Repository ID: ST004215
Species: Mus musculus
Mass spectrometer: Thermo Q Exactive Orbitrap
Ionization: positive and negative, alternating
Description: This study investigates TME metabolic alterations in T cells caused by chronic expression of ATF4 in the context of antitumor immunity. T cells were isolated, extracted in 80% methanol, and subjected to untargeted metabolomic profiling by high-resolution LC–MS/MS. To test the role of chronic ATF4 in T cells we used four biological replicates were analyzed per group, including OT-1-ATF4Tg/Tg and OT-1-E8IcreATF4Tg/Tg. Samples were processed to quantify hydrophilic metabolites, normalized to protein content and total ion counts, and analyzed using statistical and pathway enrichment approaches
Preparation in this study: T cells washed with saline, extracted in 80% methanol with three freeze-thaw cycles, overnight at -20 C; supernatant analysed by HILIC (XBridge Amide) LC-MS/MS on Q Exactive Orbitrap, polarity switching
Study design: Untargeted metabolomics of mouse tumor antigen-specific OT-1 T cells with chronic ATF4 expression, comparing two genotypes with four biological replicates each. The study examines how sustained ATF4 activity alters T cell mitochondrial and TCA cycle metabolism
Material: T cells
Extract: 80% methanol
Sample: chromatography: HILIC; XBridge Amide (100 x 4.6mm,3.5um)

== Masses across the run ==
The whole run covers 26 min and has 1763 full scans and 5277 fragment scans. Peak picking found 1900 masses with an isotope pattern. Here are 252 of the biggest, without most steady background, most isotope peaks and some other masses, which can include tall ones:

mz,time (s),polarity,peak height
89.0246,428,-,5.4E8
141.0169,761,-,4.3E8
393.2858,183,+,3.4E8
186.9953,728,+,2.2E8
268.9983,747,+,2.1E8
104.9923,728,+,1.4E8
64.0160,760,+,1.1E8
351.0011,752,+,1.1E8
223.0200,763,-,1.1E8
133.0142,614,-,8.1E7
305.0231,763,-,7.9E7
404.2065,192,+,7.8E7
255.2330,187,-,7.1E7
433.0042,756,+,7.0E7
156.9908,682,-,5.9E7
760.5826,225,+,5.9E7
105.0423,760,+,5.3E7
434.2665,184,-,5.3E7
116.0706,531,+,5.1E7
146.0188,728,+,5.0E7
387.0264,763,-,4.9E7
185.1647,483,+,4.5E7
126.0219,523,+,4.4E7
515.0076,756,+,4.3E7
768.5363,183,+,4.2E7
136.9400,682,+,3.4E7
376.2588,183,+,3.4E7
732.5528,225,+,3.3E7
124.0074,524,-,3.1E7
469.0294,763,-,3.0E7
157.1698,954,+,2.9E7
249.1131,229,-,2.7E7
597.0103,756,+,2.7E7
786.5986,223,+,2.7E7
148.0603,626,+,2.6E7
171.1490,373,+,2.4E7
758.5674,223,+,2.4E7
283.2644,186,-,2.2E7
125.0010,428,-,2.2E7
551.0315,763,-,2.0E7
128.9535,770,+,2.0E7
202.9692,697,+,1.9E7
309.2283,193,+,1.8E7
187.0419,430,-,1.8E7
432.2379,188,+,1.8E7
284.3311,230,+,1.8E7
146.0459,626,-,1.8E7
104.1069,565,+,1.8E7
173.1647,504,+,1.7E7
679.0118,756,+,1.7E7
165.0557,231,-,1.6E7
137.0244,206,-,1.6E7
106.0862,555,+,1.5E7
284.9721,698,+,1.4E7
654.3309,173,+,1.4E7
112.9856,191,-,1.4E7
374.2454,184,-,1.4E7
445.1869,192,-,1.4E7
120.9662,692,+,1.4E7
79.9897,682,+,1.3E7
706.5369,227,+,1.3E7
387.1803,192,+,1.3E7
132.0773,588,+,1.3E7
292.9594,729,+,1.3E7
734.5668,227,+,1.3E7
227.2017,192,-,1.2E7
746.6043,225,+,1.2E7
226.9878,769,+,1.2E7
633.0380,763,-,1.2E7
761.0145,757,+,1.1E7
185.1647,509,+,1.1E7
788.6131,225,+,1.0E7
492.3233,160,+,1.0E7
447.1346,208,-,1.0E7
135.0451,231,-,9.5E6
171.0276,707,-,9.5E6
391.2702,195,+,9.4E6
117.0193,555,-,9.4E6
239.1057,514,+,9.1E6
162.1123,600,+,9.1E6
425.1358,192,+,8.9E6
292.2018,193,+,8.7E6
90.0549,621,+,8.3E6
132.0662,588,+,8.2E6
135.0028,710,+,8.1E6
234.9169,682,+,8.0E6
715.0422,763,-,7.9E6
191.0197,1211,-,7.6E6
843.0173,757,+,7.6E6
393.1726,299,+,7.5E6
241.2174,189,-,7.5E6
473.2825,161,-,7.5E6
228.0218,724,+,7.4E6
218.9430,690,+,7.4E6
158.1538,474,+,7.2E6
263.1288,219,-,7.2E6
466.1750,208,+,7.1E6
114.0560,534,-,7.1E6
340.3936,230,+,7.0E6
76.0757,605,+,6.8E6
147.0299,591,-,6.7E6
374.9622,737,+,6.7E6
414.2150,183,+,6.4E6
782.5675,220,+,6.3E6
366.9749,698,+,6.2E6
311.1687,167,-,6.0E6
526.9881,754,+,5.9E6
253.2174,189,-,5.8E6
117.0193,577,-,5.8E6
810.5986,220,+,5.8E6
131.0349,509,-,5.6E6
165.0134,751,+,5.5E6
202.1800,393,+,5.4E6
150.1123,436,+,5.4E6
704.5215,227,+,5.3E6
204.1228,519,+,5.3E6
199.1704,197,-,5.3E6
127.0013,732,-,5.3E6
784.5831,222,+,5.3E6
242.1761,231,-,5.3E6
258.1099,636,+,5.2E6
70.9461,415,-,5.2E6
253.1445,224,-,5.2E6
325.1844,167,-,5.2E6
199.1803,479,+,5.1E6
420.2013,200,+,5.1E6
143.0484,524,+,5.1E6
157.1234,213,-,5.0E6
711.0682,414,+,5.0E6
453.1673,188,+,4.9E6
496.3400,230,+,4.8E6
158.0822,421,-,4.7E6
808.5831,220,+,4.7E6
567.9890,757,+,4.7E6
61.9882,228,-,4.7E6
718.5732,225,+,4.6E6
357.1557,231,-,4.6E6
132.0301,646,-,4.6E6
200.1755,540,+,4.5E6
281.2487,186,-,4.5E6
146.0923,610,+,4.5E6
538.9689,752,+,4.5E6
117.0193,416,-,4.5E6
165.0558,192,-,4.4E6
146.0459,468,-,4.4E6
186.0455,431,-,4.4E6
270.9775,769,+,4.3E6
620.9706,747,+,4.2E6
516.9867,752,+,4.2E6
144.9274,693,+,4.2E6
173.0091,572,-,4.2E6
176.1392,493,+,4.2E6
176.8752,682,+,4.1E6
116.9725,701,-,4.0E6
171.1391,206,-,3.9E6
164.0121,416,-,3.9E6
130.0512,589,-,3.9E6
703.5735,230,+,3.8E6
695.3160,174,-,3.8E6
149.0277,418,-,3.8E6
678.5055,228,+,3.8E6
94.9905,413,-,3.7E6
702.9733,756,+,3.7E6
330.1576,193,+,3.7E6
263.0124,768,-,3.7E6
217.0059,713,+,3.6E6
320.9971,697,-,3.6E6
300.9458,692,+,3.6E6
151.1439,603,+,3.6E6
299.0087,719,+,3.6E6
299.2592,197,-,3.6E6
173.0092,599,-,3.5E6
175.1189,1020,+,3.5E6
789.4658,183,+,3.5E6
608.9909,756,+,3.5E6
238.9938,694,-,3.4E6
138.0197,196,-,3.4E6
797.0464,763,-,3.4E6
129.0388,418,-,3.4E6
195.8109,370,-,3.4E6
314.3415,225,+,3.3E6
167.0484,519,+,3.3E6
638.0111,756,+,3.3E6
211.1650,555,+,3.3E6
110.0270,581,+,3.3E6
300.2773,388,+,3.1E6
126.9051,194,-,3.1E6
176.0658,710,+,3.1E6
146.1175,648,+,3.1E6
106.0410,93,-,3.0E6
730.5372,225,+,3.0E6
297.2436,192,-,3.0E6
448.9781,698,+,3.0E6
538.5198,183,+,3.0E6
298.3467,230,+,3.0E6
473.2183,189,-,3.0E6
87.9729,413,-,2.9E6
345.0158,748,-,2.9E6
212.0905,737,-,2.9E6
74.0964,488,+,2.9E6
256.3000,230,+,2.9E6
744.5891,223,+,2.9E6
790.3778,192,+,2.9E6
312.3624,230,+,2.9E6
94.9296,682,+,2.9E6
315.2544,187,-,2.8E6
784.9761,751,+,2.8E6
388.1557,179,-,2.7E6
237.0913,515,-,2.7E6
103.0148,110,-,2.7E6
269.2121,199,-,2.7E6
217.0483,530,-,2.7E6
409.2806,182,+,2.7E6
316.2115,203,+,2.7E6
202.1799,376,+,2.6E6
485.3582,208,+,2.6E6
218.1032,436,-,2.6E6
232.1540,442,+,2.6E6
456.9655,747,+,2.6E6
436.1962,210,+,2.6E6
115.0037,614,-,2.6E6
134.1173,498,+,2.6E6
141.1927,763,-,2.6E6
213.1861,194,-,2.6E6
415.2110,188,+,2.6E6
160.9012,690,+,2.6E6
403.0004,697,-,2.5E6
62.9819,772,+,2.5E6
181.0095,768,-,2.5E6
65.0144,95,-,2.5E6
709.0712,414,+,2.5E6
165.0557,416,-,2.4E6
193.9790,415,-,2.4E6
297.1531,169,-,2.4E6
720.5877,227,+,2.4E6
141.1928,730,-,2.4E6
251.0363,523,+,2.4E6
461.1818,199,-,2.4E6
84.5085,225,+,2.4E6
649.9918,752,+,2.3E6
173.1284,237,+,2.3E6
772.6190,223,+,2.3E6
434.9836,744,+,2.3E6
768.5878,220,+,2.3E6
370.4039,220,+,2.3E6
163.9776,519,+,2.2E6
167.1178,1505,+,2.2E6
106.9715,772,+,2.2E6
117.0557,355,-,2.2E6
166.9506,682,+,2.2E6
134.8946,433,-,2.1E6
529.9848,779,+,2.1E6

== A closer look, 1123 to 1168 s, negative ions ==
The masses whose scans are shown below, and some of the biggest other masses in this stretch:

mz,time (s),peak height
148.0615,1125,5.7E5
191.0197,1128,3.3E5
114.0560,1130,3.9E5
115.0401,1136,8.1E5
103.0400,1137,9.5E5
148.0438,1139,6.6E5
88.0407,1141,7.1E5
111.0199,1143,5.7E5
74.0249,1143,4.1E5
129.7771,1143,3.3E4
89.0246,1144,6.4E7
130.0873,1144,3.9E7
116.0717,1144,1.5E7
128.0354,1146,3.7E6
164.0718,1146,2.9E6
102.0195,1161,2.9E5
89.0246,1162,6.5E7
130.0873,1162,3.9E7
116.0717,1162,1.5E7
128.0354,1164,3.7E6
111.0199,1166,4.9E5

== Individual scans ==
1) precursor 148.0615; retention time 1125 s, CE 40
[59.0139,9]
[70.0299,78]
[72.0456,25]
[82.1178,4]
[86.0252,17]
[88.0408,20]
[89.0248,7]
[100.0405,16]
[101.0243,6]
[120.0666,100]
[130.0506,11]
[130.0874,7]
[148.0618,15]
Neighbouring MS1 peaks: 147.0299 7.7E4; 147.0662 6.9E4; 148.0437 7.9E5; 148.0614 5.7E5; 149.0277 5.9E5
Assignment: Ion formula C5H10NO4-; adduct and structure open. Confidence 1.00.
Annotated peaks: 59.0139: C2H3O2- (loss of C3H7NO2); 70.0299: C3H4NO- (loss of C2H6O3); 72.0456: C3H6NO- (loss of C2H4O3); 86.0252: C3H4NO2- (loss of C2H6O2); 88.0408: C3H6NO2- (loss of C2H4O2); 89.0248: C3H5O3- (loss of C2H5NO); 100.0405: C4H6NO2- (loss of CH4O2); 101.0243: C4H5O3- (loss of CH5NO); 120.0666: C4H10NO3- (loss of CO); 130.0506: C5H8NO3- (loss of H2O); 148.0618: C5H10NO4- precursor

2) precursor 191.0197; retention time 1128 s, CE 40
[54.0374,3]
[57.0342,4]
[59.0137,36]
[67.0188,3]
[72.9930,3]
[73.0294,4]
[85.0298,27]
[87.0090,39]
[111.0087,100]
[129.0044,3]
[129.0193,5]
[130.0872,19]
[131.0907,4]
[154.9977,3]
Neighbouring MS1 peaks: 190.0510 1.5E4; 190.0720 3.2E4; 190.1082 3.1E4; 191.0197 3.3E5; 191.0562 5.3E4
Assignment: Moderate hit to Citric acid, O=C(O)CC(O)(CC(=O)O)C(=O)O; C6H8O7 as [M-H]-. The formula is firmer than the structure.
Annotated peaks: 57.0342: C3H5O-; 59.0137: C2H3O2-; 67.0188: C4H3O-; 85.0298: C4H5O2-; 87.0090: C3H3O3-; 111.0087: C5H3O3- (loss of CH4O4); 129.0193: C5H5O4- (loss of CH2O3)

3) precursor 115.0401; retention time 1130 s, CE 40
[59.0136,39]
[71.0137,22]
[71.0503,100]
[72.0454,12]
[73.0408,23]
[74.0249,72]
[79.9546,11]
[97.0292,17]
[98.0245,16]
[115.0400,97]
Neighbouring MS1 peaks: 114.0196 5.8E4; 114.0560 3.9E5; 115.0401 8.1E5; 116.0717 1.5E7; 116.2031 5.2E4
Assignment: C5H7O3-; most likely C5H8O3 as [M-H]-. No structure assigned. Confidence 0.98.
Candidates for C5H8O3 [M-H]-, with the chance of each: 5-oxopentanoate, O=CCCCC(=O)O (0.42); Levulinic acid, CC(=O)CCC(=O)O (0.04); other (0.54)
Annotated peaks: 59.0136: C2H3O2- (loss of C3H4O); 71.0137: C3H3O2- (loss of C2H4O); 71.0503: C4H7O- (loss of CO2); 97.0292: C5H5O2- (loss of H2O); 115.0400: C5H7O3- precursor

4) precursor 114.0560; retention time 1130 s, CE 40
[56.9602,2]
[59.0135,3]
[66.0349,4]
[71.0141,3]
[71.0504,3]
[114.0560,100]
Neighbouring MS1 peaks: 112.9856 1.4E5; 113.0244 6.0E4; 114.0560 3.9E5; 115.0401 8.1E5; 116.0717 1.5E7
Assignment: C5H8NO2-; most likely C5H9NO2 as [M-H]-. No structure assigned. Confidence 0.80.
Annotated peaks: 59.0135: C2H3O2- (loss of C3H5N); 66.0349: C4H4N- (loss of CH4O2); 71.0141: C3H3O2- (loss of C2H5N); 71.0504: C4H7O- (loss of HNCO); 114.0560: C5H8NO2- precursor

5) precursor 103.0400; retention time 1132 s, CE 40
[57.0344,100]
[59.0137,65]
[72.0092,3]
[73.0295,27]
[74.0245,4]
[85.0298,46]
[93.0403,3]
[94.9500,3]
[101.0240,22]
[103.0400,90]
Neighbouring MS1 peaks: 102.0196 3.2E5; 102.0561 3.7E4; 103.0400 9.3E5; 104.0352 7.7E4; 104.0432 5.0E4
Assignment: Ion formula C4H7O3-; adduct and structure open. Confidence 1.00.
Annotated peaks: 57.0344: C3H5O- (loss of CH2O2); 59.0137: C2H3O2- (loss of C2H4O); 73.0295: C3H5O2- (loss of CH2O); 85.0298: C4H5O2- (loss of H2O); 103.0400: C4H7O3- precursor

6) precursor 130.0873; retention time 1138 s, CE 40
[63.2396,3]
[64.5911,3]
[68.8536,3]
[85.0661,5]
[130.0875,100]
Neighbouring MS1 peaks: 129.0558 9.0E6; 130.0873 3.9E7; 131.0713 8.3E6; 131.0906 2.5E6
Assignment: Ion formula C6H12NO2-; adduct and structure open. A better scan would help confirm this.

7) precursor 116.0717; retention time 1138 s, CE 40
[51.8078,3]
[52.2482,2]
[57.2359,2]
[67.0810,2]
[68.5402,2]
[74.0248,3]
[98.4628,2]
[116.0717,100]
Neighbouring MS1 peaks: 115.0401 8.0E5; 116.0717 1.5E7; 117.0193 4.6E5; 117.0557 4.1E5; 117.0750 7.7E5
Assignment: Ion formula C5H10NO2-; adduct and structure open. A better scan would help confirm this.

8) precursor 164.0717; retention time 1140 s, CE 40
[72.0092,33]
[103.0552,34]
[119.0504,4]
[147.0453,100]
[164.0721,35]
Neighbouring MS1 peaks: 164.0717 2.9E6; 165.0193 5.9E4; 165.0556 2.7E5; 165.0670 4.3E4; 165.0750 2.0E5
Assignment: Likely Phenylalanine, NC(Cc1ccccc1)C(=O)O (C9H11NO2, [M-H]-). Confidence 0.74.
Candidates for C9H11NO2 [M-H]-, with the chance of each: Phenylalanine, NC(Cc1ccccc1)C(=O)O (0.74); other (0.26)
Annotated peaks: 72.0092: C2H2NO2- (loss of C7H8); 103.0552: C8H7- (loss of CH3NO2); 119.0504: C8H7O- (loss of CH3NO); 147.0453: C9H7O2- (loss of NH3); 164.0721: C9H10NO2- precursor

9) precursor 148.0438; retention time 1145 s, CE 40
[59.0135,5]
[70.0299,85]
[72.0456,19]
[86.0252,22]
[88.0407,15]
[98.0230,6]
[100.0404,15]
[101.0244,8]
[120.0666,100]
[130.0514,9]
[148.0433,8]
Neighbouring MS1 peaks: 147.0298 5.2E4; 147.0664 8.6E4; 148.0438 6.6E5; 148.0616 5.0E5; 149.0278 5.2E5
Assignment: Ion formula C5H10NO2S-; adduct and structure open. Confidence 0.94.
Annotated peaks: 59.0135: C2H3O2- (loss of C3H7NS); 70.0299: C3H4NO- (loss of C2H6OS); 72.0456: C3H6NO- (loss of C2H4OS); 86.0252: C3H4NO2- (loss of C2H6S); 88.0407: C3H6NO2- (loss of C2H4S); 100.0404: C4H6NO2- (loss of CH4S); 148.0433: C5H10NO2S- precursor

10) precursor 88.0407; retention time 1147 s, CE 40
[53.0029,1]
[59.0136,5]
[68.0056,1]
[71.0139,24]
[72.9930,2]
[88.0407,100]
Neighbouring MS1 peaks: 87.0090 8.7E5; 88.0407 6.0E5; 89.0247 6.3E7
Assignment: Neutral losses: NH3 to 71.0139. Small ions: 71.0139 C3H3O2-, 59.0136 C2H3O2-.

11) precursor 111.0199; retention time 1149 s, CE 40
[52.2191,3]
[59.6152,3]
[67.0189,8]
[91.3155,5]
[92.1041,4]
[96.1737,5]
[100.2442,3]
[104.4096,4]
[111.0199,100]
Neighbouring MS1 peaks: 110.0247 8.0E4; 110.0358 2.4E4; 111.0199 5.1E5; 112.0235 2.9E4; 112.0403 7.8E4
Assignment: Ion formula C4H3N2O2-; adduct and structure open. A better scan would help confirm this.

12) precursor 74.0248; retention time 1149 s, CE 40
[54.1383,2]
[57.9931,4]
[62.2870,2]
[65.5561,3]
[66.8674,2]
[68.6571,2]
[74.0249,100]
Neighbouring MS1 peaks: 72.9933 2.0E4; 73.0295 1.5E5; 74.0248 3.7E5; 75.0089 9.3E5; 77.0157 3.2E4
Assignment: Ion formula C2H4NO2-; adduct and structure open. A better scan would help confirm this.

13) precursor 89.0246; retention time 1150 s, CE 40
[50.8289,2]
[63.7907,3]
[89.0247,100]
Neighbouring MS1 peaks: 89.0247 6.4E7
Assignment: Ion formula C3H5O3-; adduct and structure open. May be an in-source fragment.

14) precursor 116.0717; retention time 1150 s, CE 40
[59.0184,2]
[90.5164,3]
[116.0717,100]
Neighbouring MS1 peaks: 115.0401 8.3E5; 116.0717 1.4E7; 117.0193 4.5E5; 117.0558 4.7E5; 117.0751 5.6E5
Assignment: Ion formula C5H10NO2-; adduct and structure open. A better scan would help confirm this.

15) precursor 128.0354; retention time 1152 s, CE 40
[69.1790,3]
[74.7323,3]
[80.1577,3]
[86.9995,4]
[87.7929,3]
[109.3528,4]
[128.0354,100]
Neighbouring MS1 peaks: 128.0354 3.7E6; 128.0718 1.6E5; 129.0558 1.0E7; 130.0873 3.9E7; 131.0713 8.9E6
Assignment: Ion formula probably C5H6NO3-. A better scan would help confirm this.

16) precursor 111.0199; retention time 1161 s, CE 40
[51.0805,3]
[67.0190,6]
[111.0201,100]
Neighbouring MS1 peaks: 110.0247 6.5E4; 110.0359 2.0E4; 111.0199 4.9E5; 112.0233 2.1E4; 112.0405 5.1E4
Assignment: Ion formula C4H3N2O2-; adduct and structure open. A better scan would help confirm this.

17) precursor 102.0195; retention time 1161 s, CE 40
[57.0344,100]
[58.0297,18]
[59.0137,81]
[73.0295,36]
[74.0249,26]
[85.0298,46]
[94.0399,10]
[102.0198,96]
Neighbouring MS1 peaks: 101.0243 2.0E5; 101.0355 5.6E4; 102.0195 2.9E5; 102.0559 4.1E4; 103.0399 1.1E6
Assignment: Ion formula C3H4NO3-; adduct and structure open.

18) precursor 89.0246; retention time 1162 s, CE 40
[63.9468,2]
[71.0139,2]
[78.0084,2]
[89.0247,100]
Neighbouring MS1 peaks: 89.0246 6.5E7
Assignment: Ion formula probably C3H5O3-.

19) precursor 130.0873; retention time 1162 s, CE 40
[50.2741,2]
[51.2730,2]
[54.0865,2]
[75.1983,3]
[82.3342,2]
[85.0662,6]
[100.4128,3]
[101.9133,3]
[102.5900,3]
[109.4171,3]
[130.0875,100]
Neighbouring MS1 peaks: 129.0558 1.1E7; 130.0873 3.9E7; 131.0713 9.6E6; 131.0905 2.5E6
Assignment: Ion formula C6H12NO2-; adduct and structure open. A better scan would help confirm this.

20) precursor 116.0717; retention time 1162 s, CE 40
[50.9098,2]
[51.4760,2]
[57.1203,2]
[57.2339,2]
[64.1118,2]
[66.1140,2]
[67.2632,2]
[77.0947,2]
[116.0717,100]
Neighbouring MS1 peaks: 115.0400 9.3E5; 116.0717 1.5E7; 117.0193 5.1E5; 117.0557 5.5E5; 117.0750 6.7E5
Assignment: Ion formula C5H10NO2-; adduct and structure open. A better scan would help confirm this.

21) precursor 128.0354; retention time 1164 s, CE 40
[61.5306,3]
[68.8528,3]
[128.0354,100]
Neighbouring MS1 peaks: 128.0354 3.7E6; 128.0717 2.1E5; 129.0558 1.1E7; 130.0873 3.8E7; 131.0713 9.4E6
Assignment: Ion formula C5H6NO3-; adduct and structure open. A better scan would help confirm this.

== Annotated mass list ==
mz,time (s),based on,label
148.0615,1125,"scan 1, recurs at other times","C5H10NO4- (perhaps background, or a peak's tail)"
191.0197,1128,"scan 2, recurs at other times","tentatively Citric acid or an isomer, C6H8O7 [M-H]- (perhaps background, or a peak's tail)"
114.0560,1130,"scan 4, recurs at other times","probably C5H9NO2 [M-H]- (perhaps background, or a peak's tail)"
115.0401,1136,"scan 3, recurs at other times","probably C5H8O3 [M-H]- (perhaps background, or a peak's tail)"
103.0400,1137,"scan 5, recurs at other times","C4H7O3- (perhaps background, or a peak's tail)"
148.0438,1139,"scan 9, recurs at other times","C5H10NO2S- (perhaps background, or a peak's tail)"
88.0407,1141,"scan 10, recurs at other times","unknown (perhaps background, or a peak's tail)"
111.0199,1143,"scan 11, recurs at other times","probably C4H3N2O2- (perhaps background, or a peak's tail)"
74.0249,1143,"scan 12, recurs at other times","probably C2H4NO2- (perhaps background, or a peak's tail)"
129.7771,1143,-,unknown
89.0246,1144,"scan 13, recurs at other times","probably C3H5O3- (perhaps background, or a peak's tail)"
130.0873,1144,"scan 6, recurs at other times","probably C6H12NO2- (perhaps background, or a peak's tail)"
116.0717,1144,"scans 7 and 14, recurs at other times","probably C5H10NO2- (perhaps background, or a peak's tail)"
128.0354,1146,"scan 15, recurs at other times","tentatively C5H6NO3- (perhaps background, or a peak's tail)"
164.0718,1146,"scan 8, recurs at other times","likely Phenylalanine, C9H11NO2 [M-H]- (perhaps background, or a peak's tail)"
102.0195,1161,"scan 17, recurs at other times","probably C3H4NO3- (perhaps background, or a peak's tail)"
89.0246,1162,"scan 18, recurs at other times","tentatively C3H5O3- (perhaps background, or a peak's tail)"
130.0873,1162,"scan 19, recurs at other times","probably C6H12NO2- (perhaps background, or a peak's tail)"
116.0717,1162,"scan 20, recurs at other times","probably C5H10NO2- (perhaps background, or a peak's tail)"
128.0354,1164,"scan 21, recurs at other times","probably C5H6NO3- (perhaps background, or a peak's tail)"
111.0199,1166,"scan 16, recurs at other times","probably C4H3N2O2- (perhaps background, or a peak's tail)"